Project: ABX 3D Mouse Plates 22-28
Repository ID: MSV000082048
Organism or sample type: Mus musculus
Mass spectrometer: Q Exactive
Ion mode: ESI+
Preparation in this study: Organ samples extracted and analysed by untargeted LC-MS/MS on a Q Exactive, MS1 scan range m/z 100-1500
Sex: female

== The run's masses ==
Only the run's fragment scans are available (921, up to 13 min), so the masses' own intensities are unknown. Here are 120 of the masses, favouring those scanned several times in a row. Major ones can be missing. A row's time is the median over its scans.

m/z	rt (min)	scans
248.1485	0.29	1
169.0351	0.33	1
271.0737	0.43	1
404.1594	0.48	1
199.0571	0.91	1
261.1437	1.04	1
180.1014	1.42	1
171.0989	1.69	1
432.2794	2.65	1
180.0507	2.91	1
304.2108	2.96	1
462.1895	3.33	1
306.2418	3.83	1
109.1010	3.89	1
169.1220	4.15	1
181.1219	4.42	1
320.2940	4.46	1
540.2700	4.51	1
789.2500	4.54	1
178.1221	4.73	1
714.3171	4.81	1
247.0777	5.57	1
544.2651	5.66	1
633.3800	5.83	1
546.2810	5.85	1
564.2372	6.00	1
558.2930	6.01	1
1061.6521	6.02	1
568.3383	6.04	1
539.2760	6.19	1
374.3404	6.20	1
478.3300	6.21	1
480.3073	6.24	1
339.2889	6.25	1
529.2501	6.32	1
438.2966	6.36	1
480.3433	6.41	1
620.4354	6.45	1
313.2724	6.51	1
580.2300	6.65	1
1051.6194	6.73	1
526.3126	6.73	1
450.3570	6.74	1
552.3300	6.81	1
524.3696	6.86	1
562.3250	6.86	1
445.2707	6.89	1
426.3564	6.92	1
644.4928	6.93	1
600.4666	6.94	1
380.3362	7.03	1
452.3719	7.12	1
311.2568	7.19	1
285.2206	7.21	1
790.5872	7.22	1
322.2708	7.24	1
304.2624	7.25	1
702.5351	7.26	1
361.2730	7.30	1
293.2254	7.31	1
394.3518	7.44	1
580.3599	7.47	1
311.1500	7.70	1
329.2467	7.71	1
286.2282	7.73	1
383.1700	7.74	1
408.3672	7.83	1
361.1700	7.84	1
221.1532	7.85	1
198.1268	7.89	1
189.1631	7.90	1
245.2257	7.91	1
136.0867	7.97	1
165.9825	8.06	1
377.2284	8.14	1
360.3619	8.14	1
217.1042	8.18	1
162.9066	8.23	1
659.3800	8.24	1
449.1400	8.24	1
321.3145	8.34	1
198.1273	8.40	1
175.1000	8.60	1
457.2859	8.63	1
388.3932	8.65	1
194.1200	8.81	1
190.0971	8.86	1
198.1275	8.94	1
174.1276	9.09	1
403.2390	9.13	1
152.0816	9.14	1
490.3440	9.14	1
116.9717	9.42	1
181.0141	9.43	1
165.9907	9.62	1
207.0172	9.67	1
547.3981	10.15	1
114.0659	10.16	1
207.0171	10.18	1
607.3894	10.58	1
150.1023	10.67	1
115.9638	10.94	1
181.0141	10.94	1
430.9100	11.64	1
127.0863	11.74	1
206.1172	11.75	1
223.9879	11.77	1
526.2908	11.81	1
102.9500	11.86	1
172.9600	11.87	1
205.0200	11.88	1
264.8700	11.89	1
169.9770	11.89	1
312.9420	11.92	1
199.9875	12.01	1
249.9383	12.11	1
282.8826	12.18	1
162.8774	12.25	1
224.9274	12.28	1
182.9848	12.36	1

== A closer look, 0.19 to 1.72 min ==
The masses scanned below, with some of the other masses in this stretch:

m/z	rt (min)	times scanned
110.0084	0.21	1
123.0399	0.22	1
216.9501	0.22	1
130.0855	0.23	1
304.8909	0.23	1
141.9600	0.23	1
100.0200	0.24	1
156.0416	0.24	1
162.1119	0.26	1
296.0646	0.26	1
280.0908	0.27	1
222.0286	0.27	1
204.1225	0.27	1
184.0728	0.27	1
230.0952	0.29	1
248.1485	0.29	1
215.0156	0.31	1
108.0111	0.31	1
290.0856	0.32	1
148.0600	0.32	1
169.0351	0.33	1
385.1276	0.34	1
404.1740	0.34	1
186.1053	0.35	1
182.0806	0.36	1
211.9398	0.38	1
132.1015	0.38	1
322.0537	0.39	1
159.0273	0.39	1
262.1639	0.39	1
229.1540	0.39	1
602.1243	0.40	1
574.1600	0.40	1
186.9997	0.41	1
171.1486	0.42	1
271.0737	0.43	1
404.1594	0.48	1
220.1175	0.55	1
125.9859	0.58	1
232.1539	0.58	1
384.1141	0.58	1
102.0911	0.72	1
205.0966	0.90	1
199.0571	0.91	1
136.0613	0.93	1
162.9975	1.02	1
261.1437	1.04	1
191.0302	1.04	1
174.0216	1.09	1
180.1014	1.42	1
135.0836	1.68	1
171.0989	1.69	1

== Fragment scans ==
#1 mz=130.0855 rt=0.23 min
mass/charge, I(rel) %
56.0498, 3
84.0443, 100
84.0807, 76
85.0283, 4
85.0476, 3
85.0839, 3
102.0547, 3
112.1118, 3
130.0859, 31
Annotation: Tentatively Pipecolic acid, O=C(O)C1CCCCN1 (C6H11NO2, [M+H]+). Confidence 0.70. Likely class: Carboxylic acids and derivatives.
Annotated peaks: m/z 84.0443 C4H6NO+ (loss of C2H6O); m/z 84.0807 C5H10N+ (loss of CH2O2); m/z 85.0283 C4H5O2+ (loss of C2H7N); m/z 130.0859 C6H12NO2+ precursor
Structure candidates for C6H11NO2 [M+H]+, most likely first: 0.70 Pipecolic acid, O=C(O)C1CCCCN1; 0.30 other

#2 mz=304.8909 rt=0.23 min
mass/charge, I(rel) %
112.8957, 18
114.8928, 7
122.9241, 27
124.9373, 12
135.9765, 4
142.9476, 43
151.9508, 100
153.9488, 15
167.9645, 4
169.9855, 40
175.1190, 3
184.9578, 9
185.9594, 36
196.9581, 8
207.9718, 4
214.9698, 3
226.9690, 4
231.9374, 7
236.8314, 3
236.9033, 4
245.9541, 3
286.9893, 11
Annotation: Reads as inorganic or metal-containing ion. Confidence 0.80.

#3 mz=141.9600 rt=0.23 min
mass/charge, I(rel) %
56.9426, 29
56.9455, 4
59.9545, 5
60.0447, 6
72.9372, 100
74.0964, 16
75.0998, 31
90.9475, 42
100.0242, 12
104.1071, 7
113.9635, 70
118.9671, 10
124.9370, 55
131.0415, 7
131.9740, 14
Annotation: Reads as inorganic or metal-containing ion. A better scan would help confirm this. Confidence 0.77.

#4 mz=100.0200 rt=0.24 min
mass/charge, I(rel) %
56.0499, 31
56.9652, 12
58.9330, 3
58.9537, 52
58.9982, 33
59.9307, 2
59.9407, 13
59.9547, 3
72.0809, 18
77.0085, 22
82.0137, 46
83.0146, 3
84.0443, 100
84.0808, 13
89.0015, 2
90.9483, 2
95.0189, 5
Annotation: Formula: undetermined. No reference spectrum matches.

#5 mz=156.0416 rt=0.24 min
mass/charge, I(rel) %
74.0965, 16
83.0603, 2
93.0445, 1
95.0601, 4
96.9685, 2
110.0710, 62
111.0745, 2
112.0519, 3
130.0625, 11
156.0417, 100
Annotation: Reads as inorganic or metal-containing ion. A better scan would help confirm this. Confidence 0.78.

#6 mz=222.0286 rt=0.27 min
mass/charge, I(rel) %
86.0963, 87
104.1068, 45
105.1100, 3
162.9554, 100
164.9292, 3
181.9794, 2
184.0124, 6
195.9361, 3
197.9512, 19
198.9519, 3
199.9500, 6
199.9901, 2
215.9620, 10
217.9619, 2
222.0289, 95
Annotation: Tentatively Phosphocholine, C[N+](C)(C)CCOP(=O)([O-])O (C5H14NO4P, [M+K]+). Confidence 0.63. Likely class: Organic phosphoric acids and derivatives.
Annotated peaks: m/z 86.0963 C5H12N+ (loss of H2KO4P); m/z 104.1068 C5H14NO+ (loss of KO3P); m/z 162.9554 C2H5KO4P+ (loss of C3H9N); m/z 222.0289 C5H14KNO4P+ precursor
Structure candidates for C5H14NO4P [M+K]+, most likely first: 0.63 Phosphocholine, C[N+](C)(C)CCOP(=O)([O-])O; 0.37 other

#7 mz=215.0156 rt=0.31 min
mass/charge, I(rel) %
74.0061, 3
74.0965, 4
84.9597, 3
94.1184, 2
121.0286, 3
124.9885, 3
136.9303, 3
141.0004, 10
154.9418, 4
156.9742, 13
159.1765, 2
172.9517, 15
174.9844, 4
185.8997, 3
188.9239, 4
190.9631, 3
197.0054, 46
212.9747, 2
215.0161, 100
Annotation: Ion C6H8NaO7+, likely [M+Na]+ of C6H8O7; structure open. Confidence 0.81.
Annotated peaks: m/z 156.9742 C3H2NaO6+ (loss of C3H6O); m/z 197.0054 C6H6NaO6+ (loss of H2O); m/z 215.0161 C6H8NaO7+ precursor
Structure candidates for C6H8O7 [M+Na]+, most likely first: 0.23 Citric acid, O=C(O)CC(O)(CC(=O)O)C(=O)O; 0.04 Glucaro-1,4-lactone, O=C1OC(C(O)C(=O)O)C(O)C1O; 0.73 other

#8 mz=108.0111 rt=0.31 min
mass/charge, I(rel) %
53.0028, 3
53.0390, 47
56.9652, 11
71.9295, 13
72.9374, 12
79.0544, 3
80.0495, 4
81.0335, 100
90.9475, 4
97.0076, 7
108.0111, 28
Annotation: The ion is C2H6NO2S+. This ion alone may not settle the call. Much of the strong signal is not assigned to this ion.

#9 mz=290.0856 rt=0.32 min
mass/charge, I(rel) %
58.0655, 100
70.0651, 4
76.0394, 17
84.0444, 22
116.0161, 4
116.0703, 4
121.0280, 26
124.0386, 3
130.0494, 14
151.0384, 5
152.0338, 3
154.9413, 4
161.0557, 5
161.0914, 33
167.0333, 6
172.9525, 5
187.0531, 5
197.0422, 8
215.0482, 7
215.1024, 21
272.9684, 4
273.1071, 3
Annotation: Ion formula probably C10H13N5NaO4+. This ion alone may not settle the call. Confidence 0.79.
Annotated peaks: m/z 58.0655 C3H8N+; m/z 76.0394 C2H6NO2+; m/z 84.0444 C4H6NO+; m/z 116.0703 C5H10NO2+ (loss of C5H3N4NaO2); m/z 121.0280 C7H5O2+ (loss of C3H8N5NaO2); m/z 130.0494 C5H8NO3+ (loss of C5H5N4NaO); m/z 161.0557 C5H9N2O4+ (loss of C5H4N3Na); m/z 197.0422 C8H6N4NaO+ (loss of C2H7NO3)

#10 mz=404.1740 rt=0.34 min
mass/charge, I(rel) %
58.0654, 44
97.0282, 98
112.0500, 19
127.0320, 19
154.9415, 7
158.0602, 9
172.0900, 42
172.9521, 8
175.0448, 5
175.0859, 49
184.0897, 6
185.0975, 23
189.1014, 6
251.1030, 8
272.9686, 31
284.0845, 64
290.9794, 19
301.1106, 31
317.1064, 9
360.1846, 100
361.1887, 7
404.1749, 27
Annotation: Precursor loses CO2 to 360.1846. By mass alone: 112.0500 C4H6N3O+, 97.0282 C5H5O2+, 58.0654 C3H8N+. Tentative formulas, best first: C19H26N5O3S+ 0.36. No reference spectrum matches.

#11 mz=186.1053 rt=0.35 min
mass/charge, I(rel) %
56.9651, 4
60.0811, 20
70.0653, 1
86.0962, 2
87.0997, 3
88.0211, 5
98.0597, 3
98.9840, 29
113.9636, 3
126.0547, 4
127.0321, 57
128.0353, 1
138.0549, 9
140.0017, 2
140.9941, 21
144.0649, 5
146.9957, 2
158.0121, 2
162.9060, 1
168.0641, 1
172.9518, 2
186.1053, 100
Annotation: Ion C8H16N3S+, likely [M+H]+ of C8H15N3S; structure open. A better scan would help confirm this. Confidence 0.82.
Annotated peaks: m/z 60.0811 C3H10N+ (loss of C5H6N2S); m/z 88.0211 C3H6NS+ (loss of C5H10N2); m/z 127.0321 C5H7N2S+ (loss of C3H9N); m/z 186.1053 C8H16N3S+ precursor

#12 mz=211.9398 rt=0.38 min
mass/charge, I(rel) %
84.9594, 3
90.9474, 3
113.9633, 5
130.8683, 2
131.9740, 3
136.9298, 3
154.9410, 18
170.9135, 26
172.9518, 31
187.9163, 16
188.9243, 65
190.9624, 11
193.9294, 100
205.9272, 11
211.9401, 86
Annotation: Reads as inorganic or metal-containing ion. Confidence 0.80.

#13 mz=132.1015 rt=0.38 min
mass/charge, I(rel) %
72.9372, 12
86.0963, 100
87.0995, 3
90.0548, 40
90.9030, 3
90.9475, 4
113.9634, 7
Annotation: [M+H]+ of C6H13NO2; a weak lead is Leucine, CC(C)CC(N)C(=O)O or something close to it. Confidence 0.54. Likely class: Carboxylic acids and derivatives.
Annotated peaks: m/z 86.0963 C5H12N+ (loss of CH2O2); m/z 90.0548 C3H8NO2+ (loss of C3H6)

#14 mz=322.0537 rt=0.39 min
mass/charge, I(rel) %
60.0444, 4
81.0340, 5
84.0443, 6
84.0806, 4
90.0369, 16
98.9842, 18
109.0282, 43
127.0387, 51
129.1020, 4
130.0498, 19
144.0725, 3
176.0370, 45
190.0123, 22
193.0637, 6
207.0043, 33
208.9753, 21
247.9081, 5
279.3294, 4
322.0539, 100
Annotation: Precursor loses C5H8O4 to 190.0123. By mass alone: 130.0498 C5H8NO3+, 127.0387 C6H7O3+, 109.0282 C6H5O2+, 84.0806 C5H10N+, 84.0443 C4H6NO+, 60.0444 C2H6NO+. Formula: undetermined. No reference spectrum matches.

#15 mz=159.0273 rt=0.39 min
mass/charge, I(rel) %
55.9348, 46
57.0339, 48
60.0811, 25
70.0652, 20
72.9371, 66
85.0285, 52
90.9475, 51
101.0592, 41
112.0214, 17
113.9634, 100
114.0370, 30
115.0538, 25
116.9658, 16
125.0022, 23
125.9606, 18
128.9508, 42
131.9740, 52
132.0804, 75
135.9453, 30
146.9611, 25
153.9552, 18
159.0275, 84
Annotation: Reads as inorganic or metal-containing ion. Confidence 0.80.

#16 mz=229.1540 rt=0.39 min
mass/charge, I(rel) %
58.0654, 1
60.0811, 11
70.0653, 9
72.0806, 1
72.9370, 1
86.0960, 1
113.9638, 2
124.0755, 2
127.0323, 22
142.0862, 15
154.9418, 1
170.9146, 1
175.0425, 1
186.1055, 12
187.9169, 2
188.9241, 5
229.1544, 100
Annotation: The ion is C11H21N2O3+. A better scan would help confirm this.

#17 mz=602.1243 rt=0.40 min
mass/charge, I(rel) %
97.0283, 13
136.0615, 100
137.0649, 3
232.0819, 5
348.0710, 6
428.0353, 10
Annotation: Ion C18H30N5O14P2+, likely [M+H]+ of C18H29N5O14P2; structure open. Confidence 0.98. Likely class: Purine nucleotides.
Annotated peaks: m/z 97.0283 C5H5O2+; m/z 136.0615 C5H6N5+
Structure candidates for C18H29N5O14P2 [M+H]+, most likely first: 0.13 CC(C)OC1OC(COP(=O)(O)OP(=O)(O)OCC2OC(n3cnc4c(N)ncnc43)C(O)C2O)C(O)C1O; 0.04 CCCOC1OC(COP(=O)(O)OP(=O)(O)OCC2OC(n3cnc4c(N)ncnc43)C(O)C2O)C(O)C1O; 0.83 other

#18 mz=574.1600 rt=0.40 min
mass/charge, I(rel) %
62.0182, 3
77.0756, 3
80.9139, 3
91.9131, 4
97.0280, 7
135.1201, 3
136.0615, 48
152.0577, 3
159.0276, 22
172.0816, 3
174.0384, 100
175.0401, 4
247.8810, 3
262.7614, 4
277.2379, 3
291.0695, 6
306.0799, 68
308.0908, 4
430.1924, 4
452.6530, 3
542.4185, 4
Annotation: By mass alone: 136.0615 C5H6N5+, 97.0280 C5H5O2+. Often a marker: 136.0615 (protonated adenine); isomers are possible. Formula: undetermined. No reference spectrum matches.

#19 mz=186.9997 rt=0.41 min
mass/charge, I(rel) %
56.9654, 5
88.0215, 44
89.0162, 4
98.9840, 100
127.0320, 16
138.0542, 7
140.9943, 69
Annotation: Likely 3-phosphoglyceric acid, O=C(O)C(O)COP(=O)(O)O (C3H7O7P, [M+H]+). Confidence 0.70. Likely class: Organooxygen compounds.
Annotated peaks: m/z 98.9840 H4O4P+ (loss of C3H4O3); m/z 140.9943 C2H6O5P+ (loss of CH2O2)
Structure candidates for C3H7O7P [M+H]+, most likely first: 0.70 3-phosphoglyceric acid, O=C(O)C(O)COP(=O)(O)O; 0.07 2-phosphoglyceric acid, O=C(O)C(CO)OP(=O)(O)O; 0.23 other

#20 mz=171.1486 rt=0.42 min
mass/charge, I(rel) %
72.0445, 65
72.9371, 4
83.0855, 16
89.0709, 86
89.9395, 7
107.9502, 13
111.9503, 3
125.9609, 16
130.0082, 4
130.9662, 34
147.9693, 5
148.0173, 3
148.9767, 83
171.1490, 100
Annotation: Tentatively 3-Cyclohexyl-1,1-dimethylurea, CN(C)C(=O)NC1CCCCC1 (C9H18N2O, [M+H]+). Confidence 0.60.
Annotated peaks: m/z 72.0445 C3H6NO+ (loss of C6H13N); m/z 83.0855 C6H11+ (loss of C3H8N2O); m/z 89.0709 C3H9N2O+ (loss of C6H10); m/z 171.1490 C9H19N2O+ precursor
Structure candidates for C9H18N2O [M+H]+, most likely first: 0.60 3-Cyclohexyl-1,1-dimethylurea, CN(C)C(=O)NC1CCCCC1; 0.40 other

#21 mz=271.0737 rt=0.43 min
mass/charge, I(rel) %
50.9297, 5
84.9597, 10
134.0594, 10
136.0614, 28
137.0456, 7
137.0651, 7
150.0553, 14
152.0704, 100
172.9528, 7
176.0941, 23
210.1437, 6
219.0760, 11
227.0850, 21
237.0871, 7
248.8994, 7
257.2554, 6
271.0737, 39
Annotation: Ion formula probably C11H15N2O4S+. Confidence 0.75.
Annotated peaks: m/z 134.0594 C8H8NO+ (loss of C3H7NO3S); m/z 150.0553 C8H8NO2+ (loss of C3H7NO2S); m/z 152.0704 C8H10NO2+ (loss of C3H5NO2S); m/z 176.0941 C10H12N2O+•; m/z 219.0760 C11H11N2O3+; m/z 227.0850 C10H15N2O2S+ (loss of CO2); m/z 237.0871 C11H13N2O4+ (loss of H2S); m/z 271.0737 C11H15N2O4S+ precursor
Structure candidates for C11H14N2O4S [M+H]+, most likely first: 0.38 Cc1ncc(CO)c(C2NC(C(=O)O)CS2)c1O; 0.62 other

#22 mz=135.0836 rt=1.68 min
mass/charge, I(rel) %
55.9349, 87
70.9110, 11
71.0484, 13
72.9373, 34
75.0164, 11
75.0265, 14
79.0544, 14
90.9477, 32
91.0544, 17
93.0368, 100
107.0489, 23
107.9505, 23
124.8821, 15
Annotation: Ion C6H15OS+, likely [M+H]+ of C6H14OS; structure open. Much of the strong signal is not assigned to this ion.

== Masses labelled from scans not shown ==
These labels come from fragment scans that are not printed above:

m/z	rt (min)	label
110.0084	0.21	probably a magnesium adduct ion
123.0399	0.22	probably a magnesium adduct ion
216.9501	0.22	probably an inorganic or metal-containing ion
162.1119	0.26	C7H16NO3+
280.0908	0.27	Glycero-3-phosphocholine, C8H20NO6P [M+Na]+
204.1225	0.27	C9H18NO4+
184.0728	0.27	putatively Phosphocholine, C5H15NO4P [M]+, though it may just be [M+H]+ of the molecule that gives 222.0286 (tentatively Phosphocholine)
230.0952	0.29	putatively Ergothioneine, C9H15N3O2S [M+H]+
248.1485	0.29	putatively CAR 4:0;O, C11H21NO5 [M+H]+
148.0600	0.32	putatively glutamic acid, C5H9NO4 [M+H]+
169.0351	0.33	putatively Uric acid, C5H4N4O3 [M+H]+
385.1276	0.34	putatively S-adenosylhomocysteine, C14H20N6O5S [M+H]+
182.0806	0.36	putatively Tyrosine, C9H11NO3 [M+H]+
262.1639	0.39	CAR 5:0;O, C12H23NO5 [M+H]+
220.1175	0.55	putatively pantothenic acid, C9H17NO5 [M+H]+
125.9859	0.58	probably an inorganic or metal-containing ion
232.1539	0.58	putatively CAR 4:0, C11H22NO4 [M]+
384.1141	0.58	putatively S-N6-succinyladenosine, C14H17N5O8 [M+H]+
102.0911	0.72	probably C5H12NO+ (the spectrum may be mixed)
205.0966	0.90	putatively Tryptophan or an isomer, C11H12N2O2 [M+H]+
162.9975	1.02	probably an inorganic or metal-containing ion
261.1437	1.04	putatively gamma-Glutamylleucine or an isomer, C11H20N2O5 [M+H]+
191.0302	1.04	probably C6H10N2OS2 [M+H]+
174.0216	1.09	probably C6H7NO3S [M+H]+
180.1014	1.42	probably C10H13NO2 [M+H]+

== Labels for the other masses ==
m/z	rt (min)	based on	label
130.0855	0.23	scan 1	tentatively Pipecolic acid, C6H11NO2 [M+H]+
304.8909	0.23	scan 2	probably an inorganic or metal-containing ion
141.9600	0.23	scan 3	probably an inorganic or metal-containing ion
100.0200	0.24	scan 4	unknown
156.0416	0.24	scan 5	probably an inorganic or metal-containing ion
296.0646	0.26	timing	probably [M+K]+ of the molecule that gives 280.0908 (Glycero-3-phosphocholine)
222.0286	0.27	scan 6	tentatively Phosphocholine, C5H14NO4P [M+K]+
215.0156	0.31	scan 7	probably C6H8O7 [M+Na]+
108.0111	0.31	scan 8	probably C2H6NO2S+ (the spectrum may be mixed)
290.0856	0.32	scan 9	tentatively C10H13N5NaO4+
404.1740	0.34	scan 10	unknown
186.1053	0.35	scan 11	probably C8H15N3S [M+H]+
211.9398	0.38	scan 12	probably an inorganic or metal-containing ion
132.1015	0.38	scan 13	tentatively Leucine or an isomer, C6H13NO2 [M+H]+
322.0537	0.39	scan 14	unknown
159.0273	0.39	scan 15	probably an inorganic or metal-containing ion
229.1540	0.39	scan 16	probably C11H21N2O3+
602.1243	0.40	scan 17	probably C18H29N5O14P2 [M+H]+
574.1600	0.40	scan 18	unknown
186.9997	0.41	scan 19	likely 3-phosphoglyceric acid, C3H7O7P [M+H]+
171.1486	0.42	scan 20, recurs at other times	tentatively 3-Cyclohexyl-1,1-dimethylurea, C9H18N2O [M+H]+ (perhaps background, or a peak's tail)
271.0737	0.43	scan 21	tentatively C11H15N2O4S+
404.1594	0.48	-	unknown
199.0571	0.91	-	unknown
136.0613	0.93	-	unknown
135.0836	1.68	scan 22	probably C6H14OS [M+H]+ (the spectrum may be mixed)
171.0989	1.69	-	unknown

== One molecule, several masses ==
- At 0.27 min, 2 masses probably come from one molecule, Glycero-3-phosphocholine (C8H20NO6P): 280.0908 [M+Na]+ and 296.0646 [M+K]+.